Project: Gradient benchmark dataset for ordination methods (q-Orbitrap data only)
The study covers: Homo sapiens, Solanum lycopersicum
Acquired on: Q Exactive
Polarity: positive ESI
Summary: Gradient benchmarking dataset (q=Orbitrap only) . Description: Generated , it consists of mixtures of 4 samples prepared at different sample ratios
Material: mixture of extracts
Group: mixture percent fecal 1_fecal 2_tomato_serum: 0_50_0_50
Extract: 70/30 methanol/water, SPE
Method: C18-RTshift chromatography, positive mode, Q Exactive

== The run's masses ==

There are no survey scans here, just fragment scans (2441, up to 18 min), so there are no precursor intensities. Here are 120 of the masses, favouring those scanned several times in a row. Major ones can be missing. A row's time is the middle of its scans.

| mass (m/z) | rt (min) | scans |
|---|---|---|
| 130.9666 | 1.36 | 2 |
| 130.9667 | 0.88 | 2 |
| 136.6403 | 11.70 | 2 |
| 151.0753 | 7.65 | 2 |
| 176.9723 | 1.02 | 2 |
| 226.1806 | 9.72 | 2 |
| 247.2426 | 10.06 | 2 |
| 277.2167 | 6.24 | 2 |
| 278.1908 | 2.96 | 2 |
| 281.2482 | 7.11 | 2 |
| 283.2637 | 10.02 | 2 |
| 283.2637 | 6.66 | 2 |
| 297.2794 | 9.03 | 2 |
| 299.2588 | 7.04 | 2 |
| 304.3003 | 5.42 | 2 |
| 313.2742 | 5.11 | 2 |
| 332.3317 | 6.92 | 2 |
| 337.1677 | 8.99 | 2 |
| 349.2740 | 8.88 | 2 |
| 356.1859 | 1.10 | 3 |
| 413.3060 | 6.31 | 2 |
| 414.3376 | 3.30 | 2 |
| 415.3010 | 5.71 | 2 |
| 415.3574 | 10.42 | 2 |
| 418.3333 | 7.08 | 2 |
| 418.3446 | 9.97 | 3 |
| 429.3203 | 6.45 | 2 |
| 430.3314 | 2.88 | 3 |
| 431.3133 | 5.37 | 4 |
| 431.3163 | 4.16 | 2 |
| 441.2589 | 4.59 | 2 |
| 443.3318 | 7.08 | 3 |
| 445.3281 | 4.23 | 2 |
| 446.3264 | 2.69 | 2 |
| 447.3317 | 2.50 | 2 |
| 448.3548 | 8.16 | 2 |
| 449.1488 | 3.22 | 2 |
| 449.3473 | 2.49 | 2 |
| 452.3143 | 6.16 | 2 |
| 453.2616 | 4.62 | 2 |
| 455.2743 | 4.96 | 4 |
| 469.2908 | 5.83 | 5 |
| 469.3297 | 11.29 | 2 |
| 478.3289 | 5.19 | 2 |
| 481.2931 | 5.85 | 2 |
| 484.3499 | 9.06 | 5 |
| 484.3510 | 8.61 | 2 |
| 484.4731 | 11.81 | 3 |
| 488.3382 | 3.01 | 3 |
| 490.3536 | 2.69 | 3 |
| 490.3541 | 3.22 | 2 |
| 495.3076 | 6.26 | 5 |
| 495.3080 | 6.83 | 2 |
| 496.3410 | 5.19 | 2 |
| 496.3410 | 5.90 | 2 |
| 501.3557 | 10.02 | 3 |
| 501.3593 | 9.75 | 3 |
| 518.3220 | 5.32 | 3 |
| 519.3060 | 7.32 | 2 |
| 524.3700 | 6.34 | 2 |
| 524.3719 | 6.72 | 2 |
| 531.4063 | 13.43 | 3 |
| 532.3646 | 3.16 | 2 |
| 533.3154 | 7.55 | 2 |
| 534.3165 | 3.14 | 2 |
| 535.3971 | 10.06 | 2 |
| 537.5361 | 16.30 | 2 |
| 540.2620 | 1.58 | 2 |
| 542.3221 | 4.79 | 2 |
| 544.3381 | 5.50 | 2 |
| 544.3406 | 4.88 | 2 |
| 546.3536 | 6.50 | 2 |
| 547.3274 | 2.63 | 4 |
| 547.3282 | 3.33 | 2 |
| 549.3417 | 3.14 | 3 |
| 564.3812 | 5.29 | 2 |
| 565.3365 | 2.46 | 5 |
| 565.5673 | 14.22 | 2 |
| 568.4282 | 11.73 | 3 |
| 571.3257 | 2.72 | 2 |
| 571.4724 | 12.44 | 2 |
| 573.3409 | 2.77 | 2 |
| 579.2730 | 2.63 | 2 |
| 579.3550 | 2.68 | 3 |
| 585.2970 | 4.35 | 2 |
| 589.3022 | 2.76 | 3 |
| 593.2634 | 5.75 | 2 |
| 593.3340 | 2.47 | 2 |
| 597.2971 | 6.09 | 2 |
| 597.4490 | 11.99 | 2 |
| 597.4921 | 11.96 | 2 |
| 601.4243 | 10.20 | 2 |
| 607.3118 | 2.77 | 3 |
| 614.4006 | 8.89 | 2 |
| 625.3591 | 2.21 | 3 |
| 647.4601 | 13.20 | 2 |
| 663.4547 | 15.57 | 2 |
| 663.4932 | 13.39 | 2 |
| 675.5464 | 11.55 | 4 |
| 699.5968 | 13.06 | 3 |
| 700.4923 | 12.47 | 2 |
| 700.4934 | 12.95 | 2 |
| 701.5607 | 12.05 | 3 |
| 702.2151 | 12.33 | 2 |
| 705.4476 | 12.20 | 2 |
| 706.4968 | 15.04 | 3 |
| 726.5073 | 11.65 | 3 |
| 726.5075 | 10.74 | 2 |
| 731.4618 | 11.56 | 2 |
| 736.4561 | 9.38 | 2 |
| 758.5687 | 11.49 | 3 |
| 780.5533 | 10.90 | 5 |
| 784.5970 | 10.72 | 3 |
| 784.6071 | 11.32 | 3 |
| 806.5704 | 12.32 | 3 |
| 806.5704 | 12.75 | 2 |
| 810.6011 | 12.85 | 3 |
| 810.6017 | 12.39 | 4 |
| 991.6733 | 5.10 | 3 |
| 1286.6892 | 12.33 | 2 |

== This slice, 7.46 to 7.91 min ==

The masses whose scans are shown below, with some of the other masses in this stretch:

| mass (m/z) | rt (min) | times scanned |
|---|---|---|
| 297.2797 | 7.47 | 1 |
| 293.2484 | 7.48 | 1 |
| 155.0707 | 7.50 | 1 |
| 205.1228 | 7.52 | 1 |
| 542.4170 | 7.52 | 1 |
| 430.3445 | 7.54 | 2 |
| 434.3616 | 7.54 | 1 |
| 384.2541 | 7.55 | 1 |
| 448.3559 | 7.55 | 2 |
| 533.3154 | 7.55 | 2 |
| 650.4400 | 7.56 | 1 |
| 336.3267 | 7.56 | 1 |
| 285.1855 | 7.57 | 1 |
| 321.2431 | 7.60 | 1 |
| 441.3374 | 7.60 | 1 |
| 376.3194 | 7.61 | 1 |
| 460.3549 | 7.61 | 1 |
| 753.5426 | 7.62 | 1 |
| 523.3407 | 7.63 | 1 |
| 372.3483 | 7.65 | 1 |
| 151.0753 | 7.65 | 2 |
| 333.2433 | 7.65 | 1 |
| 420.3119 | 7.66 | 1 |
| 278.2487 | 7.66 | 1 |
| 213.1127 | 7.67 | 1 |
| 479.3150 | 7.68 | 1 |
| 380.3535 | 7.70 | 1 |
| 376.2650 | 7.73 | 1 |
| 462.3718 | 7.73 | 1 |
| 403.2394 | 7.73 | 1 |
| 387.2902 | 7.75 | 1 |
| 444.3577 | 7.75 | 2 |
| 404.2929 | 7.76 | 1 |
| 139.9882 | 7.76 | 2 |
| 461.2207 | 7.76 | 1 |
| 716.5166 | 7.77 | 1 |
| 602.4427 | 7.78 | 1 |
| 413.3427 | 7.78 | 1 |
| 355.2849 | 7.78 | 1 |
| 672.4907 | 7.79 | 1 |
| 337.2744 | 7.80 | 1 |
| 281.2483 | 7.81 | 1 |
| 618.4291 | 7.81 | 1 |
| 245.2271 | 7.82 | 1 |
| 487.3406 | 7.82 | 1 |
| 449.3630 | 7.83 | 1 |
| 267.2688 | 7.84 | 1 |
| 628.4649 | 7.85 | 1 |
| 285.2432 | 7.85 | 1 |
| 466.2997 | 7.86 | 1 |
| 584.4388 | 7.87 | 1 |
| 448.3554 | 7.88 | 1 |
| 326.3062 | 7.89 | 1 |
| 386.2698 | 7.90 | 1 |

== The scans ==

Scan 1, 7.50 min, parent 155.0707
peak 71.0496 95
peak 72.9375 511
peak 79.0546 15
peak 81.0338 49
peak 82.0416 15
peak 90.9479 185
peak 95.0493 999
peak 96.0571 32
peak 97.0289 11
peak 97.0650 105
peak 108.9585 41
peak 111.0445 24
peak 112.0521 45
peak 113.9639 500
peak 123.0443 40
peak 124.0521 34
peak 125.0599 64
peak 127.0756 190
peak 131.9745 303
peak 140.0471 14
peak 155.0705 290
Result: Composition C8H11O3+; not identified further.

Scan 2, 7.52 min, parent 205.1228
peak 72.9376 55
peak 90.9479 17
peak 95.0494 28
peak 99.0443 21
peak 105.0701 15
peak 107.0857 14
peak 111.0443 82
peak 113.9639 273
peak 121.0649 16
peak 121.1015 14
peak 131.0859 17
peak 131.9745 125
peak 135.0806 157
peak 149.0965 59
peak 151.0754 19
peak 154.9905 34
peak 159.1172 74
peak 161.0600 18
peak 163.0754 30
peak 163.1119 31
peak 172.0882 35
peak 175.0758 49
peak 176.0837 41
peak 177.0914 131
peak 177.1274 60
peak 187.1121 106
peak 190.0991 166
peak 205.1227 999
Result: Composition C13H17O2+; not identified further. Estimated probability 0.94.
Fragment ions:
205.1227 precursor
190.0991 C12H14O2+•
187.1121 C13H15O+ (loss of H2O)
177.1274 C12H17O+ (loss of CO)
177.0914 C11H13O2+ (loss of C2H4)
176.0837 C11H12O2+•
175.0758 C11H11O2+ (loss of C2H6)
172.0882 C12H12O+•
163.1119 C11H15O+ (loss of C2H2O)
163.0754 C10H11O2+ (loss of C3H6)
161.0600 C10H9O2+ (loss of C3H8)
159.1172 C12H15+ (loss of CH2O2)
151.0754 C9H11O2+ (loss of C4H6)
149.0965 C10H13O+ (loss of C3H4O)
135.0806 C9H11O+ (loss of C4H6O)
131.0859 C10H11+ (loss of C3H6O2)
121.0649 C8H9O+ (loss of C5H8O)
111.0443 C6H7O2+ (loss of C7H10)
107.0857 C8H11+ (loss of C5H6O2)
105.0701 C8H9+
99.0443 C5H7O2+
95.0494 C6H7O+
Candidates for C13H16O2 [M+H]+, with the chance of each:
2,5,7,8-tetramethyl-2H-chromen-6-ol, Cc1c(C)c2c(c(C)c1O)C=CC(C)O2 (25%)
2,2,5,8-tetramethylchromen-6-ol, Cc1cc(O)c(C)c2c1OC(C)(C)C=C2 (6%)
none of these (69%)

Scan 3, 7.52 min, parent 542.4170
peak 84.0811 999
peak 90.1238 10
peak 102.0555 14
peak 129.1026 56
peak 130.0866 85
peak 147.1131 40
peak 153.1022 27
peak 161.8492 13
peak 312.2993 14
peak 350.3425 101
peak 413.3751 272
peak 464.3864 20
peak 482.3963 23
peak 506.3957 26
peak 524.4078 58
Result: Ion C29H56N3O6+, likely [M+H]+ of C29H55N3O6; structure open. Estimated probability 0.99.
Fragment ions:
524.4078 C29H54N3O5+ (loss of H2O)
413.3751 C24H49N2O3+
350.3425 C23H44NO+
130.0866 C6H12NO2+
129.1026 C6H13N2O+
84.0811 C5H10N+
Candidates for C29H55N3O6 [M+H]+, with the chance of each:
CCCCCCCCCCCCCCCCCC(=O)NCCCCC(NC(=O)CCC(N)C(=O)O)C(=O)O (in silico) (13%)
none of these (87%)

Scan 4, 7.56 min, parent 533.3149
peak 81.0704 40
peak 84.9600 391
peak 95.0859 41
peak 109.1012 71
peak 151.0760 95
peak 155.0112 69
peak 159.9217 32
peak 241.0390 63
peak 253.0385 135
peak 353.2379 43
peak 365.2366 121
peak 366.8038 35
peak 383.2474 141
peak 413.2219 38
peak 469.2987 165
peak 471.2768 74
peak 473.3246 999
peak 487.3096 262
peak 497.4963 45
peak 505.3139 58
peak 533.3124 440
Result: Precursor loses CH2O2 to 487.3096, CH2O2 + H2O to 469.2987. Low-mass fragments fit 151.0760 C9H11O2+, 109.1012 C8H13+.

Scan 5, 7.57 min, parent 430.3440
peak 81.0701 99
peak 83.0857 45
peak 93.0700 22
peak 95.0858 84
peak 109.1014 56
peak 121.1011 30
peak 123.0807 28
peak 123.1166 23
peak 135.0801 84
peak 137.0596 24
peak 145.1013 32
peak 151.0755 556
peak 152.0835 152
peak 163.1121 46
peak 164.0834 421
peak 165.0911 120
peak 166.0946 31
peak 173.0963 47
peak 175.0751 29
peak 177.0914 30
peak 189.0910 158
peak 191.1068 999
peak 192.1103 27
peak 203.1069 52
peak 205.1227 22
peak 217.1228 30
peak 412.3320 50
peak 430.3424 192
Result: Low-mass fragments fit 151.0755 C9H11O2+, 135.0801 C9H11O+, 109.1014 C8H13+, 95.0858 C7H11+, 81.0701 C6H9+.

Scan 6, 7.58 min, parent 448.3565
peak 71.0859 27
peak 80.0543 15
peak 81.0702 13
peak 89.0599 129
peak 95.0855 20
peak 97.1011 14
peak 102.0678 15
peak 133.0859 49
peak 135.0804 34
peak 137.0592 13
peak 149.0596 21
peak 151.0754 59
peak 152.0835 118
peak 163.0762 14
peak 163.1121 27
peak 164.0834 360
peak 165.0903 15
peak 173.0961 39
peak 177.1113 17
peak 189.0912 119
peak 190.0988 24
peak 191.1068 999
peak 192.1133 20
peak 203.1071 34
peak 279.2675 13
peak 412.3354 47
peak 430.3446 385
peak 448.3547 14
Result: Precursor loses H2O to 430.3446. Low-mass fragments fit 89.0599 C4H9O2+. Candidate ion formulas, none certain: C24H51NO4P+, score 0.27.

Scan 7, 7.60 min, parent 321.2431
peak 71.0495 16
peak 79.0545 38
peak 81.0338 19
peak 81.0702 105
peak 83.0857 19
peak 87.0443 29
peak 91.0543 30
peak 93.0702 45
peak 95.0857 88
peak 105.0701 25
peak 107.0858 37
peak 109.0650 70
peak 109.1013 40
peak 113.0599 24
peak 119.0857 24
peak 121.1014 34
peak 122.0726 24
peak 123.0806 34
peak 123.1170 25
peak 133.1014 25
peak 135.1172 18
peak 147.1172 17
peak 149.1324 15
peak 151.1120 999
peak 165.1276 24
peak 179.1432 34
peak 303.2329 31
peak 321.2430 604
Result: Level 3: related to FA 18:3;O, with +C2H2 (+26.0157 Da). Likely C20H32O3, observed as [M+H]+. The link is tentative.
Fragment ions:
321.2430 precursor
303.2329 C20H31O2+ (loss of H2O)
179.1432 C12H19O+
165.1276 C11H17O+
151.1120 C10H15O+
149.1324 C11H17+
147.1172 C11H15+
135.1172 C10H15+
133.1014 C10H13+
123.1170 C9H15+
123.0806 C8H11O+
119.0857 C9H11+
109.1013 C8H13+
109.0650 C7H9O+
107.0858 C8H11+
105.0701 C8H9+
95.0857 C7H11+
93.0702 C7H9+
91.0543 C7H7+
83.0857 C6H11+
81.0702 C6H9+
81.0338 C5H5O+
79.0545 C6H7+

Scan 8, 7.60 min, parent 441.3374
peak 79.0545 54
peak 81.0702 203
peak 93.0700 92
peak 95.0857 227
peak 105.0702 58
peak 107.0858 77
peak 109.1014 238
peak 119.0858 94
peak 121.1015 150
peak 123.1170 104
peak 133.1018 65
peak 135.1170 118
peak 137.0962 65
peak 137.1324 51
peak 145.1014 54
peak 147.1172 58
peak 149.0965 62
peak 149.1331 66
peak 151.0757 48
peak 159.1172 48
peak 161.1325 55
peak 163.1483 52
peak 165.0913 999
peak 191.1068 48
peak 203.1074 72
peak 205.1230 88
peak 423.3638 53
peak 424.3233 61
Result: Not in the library, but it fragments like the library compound (CC(C)=CCCC(C)=CCCC(C)=CCC=C(C)CCc1cc(O)cc(O)c1O) offset by +42.0470 = +C3H6. That gives C29H44O3 ([M+H]+). The scaffold is a hypothesis.
Fragment ions:
205.1230 C13H17O2+
203.1074 C13H15O2+
191.1068 C12H15O2+
165.0913 C10H13O2+
163.1483 C12H19+
161.1325 C12H17+
159.1172 C12H15+
149.1331 C11H17+
149.0965 C10H13O+
147.1172 C11H15+
137.1324 C10H17+
135.1170 C10H15+
133.1018 C10H13+
123.1170 C9H15+
119.0858 C9H11+
109.1014 C8H13+
107.0858 C8H11+
105.0702 C8H9+
95.0857 C7H11+
93.0700 C7H9+
81.0702 C6H9+

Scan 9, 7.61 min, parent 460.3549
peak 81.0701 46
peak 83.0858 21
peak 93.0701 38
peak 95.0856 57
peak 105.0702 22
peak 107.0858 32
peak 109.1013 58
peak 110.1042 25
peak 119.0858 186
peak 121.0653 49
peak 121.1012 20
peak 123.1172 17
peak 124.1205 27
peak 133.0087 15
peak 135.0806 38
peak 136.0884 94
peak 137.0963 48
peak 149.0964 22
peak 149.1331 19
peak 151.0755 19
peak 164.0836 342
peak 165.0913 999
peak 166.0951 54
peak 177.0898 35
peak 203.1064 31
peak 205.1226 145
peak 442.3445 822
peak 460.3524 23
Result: Precursor loses H2O to 442.3445. Candidate ion formulas, none certain: C27H46N3O3+, score 0.58; C25H51NO4P+, score 0.16. If right, neutral C27H45N3O3, [M+H]+. Under C27H46N3O3+: assigned product ions: 442.3445 C27H44N3O2+, 205.1226 C13H17O2+, 165.0913 C10H13O2+, 137.0963 C9H13O+, 121.0653 C8H9O+, 119.0858 C9H11+, 109.1013 C8H13+, 95.0856 C7H11+, 81.0701 C6H9+.

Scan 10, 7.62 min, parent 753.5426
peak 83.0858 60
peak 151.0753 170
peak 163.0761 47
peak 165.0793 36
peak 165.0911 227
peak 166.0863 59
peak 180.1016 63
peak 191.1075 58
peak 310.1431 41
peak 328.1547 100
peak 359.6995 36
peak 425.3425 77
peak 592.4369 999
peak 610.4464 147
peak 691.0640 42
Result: Low-mass fragments fit 83.0858 C6H11+. Candidate ion formulas, none certain: C45H73N2O7+, score 0.42.

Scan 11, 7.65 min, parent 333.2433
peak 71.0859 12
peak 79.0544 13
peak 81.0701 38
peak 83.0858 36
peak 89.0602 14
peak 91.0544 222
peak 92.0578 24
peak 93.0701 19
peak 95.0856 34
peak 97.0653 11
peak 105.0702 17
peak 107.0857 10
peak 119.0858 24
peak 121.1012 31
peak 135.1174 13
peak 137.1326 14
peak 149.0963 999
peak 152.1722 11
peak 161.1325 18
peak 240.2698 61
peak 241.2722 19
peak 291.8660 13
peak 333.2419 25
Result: Ion formula probably C21H33O3+. Another ion of the same compound would help confirm this. Estimated probability 0.89.
Fragment ions:
333.2419 precursor
149.0963 C10H13O+
91.0544 C7H7+

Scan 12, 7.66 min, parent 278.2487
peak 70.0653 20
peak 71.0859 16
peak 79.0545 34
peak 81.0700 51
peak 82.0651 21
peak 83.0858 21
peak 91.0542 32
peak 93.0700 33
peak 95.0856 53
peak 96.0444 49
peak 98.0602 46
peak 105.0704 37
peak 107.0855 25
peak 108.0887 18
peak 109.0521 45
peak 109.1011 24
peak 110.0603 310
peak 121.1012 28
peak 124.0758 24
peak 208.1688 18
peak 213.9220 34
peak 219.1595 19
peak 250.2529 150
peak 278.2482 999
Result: Composition C18H32NO+; not identified further. Estimated probability 0.94.
Fragment ions:
278.2482 precursor
250.2529 C17H32N+ (loss of CO)
124.0758 C7H10NO+
110.0603 C6H8NO+
109.1011 C8H13+
109.0521 C6H7NO+•
107.0855 C8H11+
105.0704 C8H9+
98.0602 C5H8NO+
96.0444 C5H6NO+
95.0856 C7H11+
93.0700 C7H9+
91.0542 C7H7+
83.0858 C6H11+
82.0651 C5H8N+
81.0700 C6H9+
79.0545 C6H7+
71.0859 C5H11+
70.0653 C4H8N+

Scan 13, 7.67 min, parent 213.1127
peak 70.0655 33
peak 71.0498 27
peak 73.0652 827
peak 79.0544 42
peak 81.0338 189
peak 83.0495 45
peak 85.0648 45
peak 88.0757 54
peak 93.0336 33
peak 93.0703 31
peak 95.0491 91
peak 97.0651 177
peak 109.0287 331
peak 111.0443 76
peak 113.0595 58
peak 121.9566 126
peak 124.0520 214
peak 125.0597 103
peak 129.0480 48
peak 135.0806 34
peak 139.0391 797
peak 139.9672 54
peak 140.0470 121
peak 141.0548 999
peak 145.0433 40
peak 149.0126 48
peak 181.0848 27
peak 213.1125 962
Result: Ion C11H17O4+, likely [M+H]+ of C11H16O4; structure open. Estimated probability 0.83.
Fragment ions:
213.1125 precursor
141.0548 C7H9O3+ (loss of C4H8O)
140.0470 C7H8O3+•
139.0391 C7H7O3+ (loss of C4H10O)
125.0597 C7H9O2+ (loss of C4H8O2)
124.0520 C7H8O2+•
113.0595 C6H9O2+
111.0443 C6H7O2+
109.0287 C6H5O2+
97.0651 C6H9O+
95.0491 C6H7O+
85.0648 C5H9O+
83.0495 C5H7O+
81.0338 C5H5O+
79.0544 C6H7+
73.0652 C4H9O+

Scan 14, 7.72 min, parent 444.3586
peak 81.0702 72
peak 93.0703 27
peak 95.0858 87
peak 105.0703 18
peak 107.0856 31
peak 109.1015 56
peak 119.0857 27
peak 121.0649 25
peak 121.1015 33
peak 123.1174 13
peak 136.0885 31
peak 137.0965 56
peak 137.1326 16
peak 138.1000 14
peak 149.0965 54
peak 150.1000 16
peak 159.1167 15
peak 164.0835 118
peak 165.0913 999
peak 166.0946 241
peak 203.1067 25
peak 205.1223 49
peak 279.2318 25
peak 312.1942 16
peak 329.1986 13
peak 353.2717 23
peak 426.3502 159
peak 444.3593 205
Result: Low-mass fragments fit 165.0913 C10H13O2+, 149.0965 C10H13O+, 137.0965 C9H13O+, 109.1015 C8H13+, 95.0858 C7H11+, 81.0702 C6H9+.

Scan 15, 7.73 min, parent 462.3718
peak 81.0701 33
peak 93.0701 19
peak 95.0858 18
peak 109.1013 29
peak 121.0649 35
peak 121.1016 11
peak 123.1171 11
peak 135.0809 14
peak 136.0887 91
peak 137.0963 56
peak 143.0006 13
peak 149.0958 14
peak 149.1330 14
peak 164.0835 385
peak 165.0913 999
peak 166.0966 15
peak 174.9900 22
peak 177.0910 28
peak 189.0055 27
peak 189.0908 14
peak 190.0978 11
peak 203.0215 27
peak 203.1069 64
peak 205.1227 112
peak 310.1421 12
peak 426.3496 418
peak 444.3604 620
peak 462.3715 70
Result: Precursor ion composition C25H53NO4P+; no structure assigned.
Fragment ions:
462.3715 precursor
444.3604 C25H51NO3P+ (loss of H2O)
137.0963 C9H13O+

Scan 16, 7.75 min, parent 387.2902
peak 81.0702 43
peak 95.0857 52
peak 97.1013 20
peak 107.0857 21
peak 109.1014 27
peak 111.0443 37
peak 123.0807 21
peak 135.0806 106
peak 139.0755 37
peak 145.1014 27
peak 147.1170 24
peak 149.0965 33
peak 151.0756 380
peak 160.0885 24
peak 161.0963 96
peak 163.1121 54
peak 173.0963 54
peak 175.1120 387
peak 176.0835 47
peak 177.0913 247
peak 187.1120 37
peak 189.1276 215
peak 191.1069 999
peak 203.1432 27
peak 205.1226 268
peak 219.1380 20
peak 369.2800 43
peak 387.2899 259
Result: Ion formula probably C25H39O3+. Estimated probability 0.89.
Fragment ions:
387.2899 precursor
369.2800 C25H37O2+ (loss of H2O)
205.1226 C13H17O2+
191.1069 C12H15O2+
189.1276 C13H17O+
177.0913 C11H13O2+
175.1120 C12H15O+
173.0963 C12H13O+
163.1121 C11H15O+
161.0963 C11H13O+
151.0756 C9H11O2+
135.0806 C9H11O+
95.0857 C7H11+
81.0702 C6H9+

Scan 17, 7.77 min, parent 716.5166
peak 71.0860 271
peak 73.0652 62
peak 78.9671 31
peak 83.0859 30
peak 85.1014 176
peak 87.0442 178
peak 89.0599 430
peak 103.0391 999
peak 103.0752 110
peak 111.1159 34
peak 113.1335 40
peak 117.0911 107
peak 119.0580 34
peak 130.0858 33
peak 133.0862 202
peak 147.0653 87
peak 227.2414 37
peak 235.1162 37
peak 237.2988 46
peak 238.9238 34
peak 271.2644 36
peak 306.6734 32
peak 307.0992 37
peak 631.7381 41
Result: Tentatively CCCCCCCCCCCCCOCCOCCOCCOCCOCCOCCOCCOCCOCCOCCOCC(=O)O or a related isomer (C35H70O13, [M+NH4]+). Estimated probability 0.52.
Fragment ions:
147.0653 C6H11O4+
133.0862 C6H13O3+
117.0911 C6H13O2+
113.1335 C8H17+
103.0752 C5H11O2+
103.0391 C4H7O3+
89.0599 C4H9O2+
87.0442 C4H7O2+
85.1014 C6H13+
73.0652 C4H9O+
71.0860 C5H11+
Candidates for C35H70O13 [M+NH4]+, with the chance of each:
CCCCCCCCCCCCCOCCOCCOCCOCCOCCOCCOCCOCCOCCOCCOCC(=O)O (34%)
none of these (66%)

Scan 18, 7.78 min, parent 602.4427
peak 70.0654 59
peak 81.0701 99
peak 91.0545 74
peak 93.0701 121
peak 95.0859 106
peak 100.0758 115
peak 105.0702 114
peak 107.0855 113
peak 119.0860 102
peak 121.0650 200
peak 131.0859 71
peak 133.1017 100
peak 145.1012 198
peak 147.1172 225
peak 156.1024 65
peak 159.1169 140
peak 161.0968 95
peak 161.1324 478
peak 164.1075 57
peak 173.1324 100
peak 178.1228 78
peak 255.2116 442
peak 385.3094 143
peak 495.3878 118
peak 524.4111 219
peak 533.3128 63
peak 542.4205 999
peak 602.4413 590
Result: Composition C36H60NO6+; not identified further. Estimated probability 0.97.
Fragment ions:
602.4413 precursor
542.4205 C34H56NO4+ (loss of C2H4O2)
524.4111 C34H54NO3+ (loss of C2H6O3)
385.3094 C26H41O2+
255.2116 C19H27+
178.1228 C11H16NO+
173.1324 C13H17+
164.1075 C10H14NO+
161.1324 C12H17+
161.0968 C11H13O+
159.1169 C12H15+
156.1024 C8H14NO2+
147.1172 C11H15+
145.1012 C11H13+
133.1017 C10H13+
131.0859 C10H11+
121.0650 C8H9O+
119.0860 C9H11+
107.0855 C8H11+
105.0702 C8H9+
100.0758 C5H10NO+
95.0859 C7H11+
93.0701 C7H9+
91.0545 C7H7+
81.0701 C6H9+
70.0654 C4H8N+

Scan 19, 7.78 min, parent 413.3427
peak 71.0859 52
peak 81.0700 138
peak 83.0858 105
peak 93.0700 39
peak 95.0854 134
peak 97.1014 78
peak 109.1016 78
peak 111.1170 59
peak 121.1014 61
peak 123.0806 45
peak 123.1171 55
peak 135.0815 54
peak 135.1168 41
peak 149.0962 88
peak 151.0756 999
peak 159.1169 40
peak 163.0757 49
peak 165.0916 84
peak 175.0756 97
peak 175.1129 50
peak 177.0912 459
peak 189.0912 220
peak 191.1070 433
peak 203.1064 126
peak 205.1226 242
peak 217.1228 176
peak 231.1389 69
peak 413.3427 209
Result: Ion formula probably C28H45O2+. Estimated probability 0.83. Class: Prenol lipids.
Fragment ions:
413.3427 precursor
231.1389 C15H19O2+
217.1228 C14H17O2+
205.1226 C13H17O2+
203.1064 C13H15O2+
191.1070 C12H15O2+
189.0912 C12H13O2+
177.0912 C11H13O2+
175.1129 C12H15O+
175.0756 C11H11O2+
165.0916 C10H13O2+
163.0757 C10H11O2+
151.0756 C9H11O2+
149.0962 C10H13O+
135.1168 C10H15+
135.0815 C9H11O+
123.1171 C9H15+
123.0806 C8H11O+
111.1170 C8H15+
109.1016 C8H13+
97.1014 C7H13+
95.0854 C7H11+
83.0858 C6H11+
81.0700 C6H9+
71.0859 C5H11+

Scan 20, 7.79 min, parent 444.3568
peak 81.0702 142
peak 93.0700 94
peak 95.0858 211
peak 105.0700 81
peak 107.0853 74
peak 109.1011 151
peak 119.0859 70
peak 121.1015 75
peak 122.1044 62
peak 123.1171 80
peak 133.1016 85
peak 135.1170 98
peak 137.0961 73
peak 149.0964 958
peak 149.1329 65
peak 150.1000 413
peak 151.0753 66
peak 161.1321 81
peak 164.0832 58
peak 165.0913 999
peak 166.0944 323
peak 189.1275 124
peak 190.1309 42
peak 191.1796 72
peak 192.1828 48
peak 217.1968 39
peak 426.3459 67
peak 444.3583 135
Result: Ion formula probably C29H47O3+. The selected precursor is its M+1 isotope peak. Estimated probability 0.86.

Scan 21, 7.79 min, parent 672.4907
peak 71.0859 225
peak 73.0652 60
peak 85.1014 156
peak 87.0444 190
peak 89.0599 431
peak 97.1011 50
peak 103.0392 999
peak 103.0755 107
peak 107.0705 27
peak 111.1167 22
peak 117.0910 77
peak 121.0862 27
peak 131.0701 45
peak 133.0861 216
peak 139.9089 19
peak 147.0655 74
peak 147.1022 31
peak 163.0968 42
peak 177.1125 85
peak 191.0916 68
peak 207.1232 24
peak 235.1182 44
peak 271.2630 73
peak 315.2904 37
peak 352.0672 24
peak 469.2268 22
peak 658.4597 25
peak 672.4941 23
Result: Ion C33H70NO12+, likely [M+NH4]+ of C33H66O12; structure open. Estimated probability 0.95.
Fragment ions:
672.4941 precursor
271.2630 C17H35O2+
235.1182 C10H19O6+
191.0916 C8H15O5+
177.1125 C8H17O4+
163.0968 C7H15O4+
147.0655 C6H11O4+
133.0861 C6H13O3+
131.0701 C6H11O3+
117.0910 C6H13O2+
103.0755 C5H11O2+
103.0392 C4H7O3+
97.1011 C7H13+
89.0599 C4H9O2+
87.0444 C4H7O2+
85.1014 C6H13+
73.0652 C4H9O+
71.0859 C5H11+
Candidates for C33H66O12 [M+NH4]+, with the chance of each:
CCCCCCCCCCCCCOCCOCCOCCOCCOCCOCCOCCOCCOCCOCC(=O)O (45%)
none of these (55%)

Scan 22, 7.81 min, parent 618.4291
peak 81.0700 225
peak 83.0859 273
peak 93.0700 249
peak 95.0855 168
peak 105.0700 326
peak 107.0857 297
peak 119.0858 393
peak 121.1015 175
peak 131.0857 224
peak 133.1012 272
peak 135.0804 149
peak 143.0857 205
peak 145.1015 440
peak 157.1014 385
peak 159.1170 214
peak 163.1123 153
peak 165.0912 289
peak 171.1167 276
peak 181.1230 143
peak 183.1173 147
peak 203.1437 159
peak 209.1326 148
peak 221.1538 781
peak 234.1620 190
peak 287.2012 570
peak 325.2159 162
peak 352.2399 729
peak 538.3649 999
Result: Low-mass fragments fit 171.1167 C13H15+, 163.1123 C11H15O+, 159.1170 C12H15+, 157.1014 C12H13+, 145.1015 C11H13+, 143.0857 C11H11+, 135.0804 C9H11O+, 133.1012 C10H13+, 131.0857 C10H11+, 119.0858 C9H11+, 107.0857 C8H11+, 105.0700 C8H9+, 95.0855 C7H11+, 93.0700 C7H9+, 83.0859 C6H11+, 81.0700 C6H9+. Candidate ion formulas, none certain: C36H61NO5P+, score 0.29.

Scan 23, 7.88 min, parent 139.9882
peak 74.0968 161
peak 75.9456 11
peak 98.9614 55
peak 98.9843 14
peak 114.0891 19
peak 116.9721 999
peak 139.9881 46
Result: Reads as inorganic or metal-containing ion. A better scan would help confirm this. Estimated probability 0.78.

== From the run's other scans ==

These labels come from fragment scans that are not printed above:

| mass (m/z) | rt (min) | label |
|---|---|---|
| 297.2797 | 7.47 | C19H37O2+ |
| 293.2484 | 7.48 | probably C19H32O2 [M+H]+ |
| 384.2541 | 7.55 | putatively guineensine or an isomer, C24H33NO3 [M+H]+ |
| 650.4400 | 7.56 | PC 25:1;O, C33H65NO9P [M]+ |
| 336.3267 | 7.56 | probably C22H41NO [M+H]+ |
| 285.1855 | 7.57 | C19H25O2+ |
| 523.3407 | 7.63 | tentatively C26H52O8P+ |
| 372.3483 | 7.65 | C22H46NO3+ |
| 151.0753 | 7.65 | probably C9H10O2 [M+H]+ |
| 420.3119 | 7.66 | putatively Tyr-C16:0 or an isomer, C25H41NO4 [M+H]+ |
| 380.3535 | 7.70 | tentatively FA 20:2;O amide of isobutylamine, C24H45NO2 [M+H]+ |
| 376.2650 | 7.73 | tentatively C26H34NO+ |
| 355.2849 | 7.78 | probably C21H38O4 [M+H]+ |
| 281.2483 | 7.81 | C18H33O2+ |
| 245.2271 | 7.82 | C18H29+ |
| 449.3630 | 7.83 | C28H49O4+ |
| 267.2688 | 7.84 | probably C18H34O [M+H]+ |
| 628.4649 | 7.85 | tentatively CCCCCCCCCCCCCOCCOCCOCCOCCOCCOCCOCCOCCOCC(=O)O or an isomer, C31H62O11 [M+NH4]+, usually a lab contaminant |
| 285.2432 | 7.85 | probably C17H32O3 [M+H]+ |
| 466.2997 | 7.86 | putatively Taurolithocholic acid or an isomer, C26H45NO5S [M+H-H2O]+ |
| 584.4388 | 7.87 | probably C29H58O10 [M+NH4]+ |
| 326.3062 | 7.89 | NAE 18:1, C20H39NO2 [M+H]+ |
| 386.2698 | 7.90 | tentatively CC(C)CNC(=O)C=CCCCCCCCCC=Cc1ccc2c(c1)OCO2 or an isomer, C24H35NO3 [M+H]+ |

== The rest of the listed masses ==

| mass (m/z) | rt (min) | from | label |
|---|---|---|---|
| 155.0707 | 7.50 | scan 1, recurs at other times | probably C8H11O3+ (perhaps background, or a peak's tail) |
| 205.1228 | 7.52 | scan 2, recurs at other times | C13H17O2+ (perhaps background, or a peak's tail) |
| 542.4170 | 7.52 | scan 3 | probably C29H55N3O6 [M+H]+ |
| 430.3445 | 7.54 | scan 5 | unknown |
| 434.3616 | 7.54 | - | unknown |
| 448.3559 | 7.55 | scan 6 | unknown |
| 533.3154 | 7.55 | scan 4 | unknown |
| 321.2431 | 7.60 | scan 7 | probably C20H32O3 [M+H]+ |
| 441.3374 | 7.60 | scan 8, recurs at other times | probably C29H44O3 [M+H]+ (perhaps background, or a peak's tail) |
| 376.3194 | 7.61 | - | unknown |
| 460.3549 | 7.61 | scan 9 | unknown |
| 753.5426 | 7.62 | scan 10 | unknown |
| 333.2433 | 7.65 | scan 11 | tentatively C21H33O3+ |
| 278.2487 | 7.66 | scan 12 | C18H32NO+ |
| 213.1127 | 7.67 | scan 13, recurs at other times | probably C11H16O4 [M+H]+ (perhaps background, or a peak's tail) |
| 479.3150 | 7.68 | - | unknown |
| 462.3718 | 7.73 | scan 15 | C25H53NO4P+ |
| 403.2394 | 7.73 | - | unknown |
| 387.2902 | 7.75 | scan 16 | tentatively C25H39O3+ |
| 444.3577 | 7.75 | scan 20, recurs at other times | perhaps an isotope peak of C29H47O3+ (perhaps background, or a peak's tail) |
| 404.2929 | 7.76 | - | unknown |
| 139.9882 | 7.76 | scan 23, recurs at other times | probably an inorganic or metal-containing ion (perhaps background, or a peak's tail) |
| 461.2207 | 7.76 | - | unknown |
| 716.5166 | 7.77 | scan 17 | tentatively CCCCCCCCCCCCCOCCOCCOCCOCCOCCOCCOCCOCCOCCOCCOCC(=O)O or an isomer, C35H70O13 [M+NH4]+, usually a lab contaminant |
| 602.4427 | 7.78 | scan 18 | C36H60NO6+ |
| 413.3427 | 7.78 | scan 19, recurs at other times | tentatively C28H45O2+ (perhaps background, or a peak's tail) |
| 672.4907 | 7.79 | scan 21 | probably C33H66O12 [M+NH4]+ |
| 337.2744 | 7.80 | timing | probably [M+H-H2O]+ of the molecule that gives 355.2849 (C21H38O4) |
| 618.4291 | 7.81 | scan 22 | unknown |
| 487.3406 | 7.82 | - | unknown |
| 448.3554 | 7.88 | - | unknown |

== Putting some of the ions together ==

- At 7.78 min, 2 masses probably come from one molecule, C21H38O4: 355.2849 [M+H]+ and 337.2744 [M+H-H2O]+.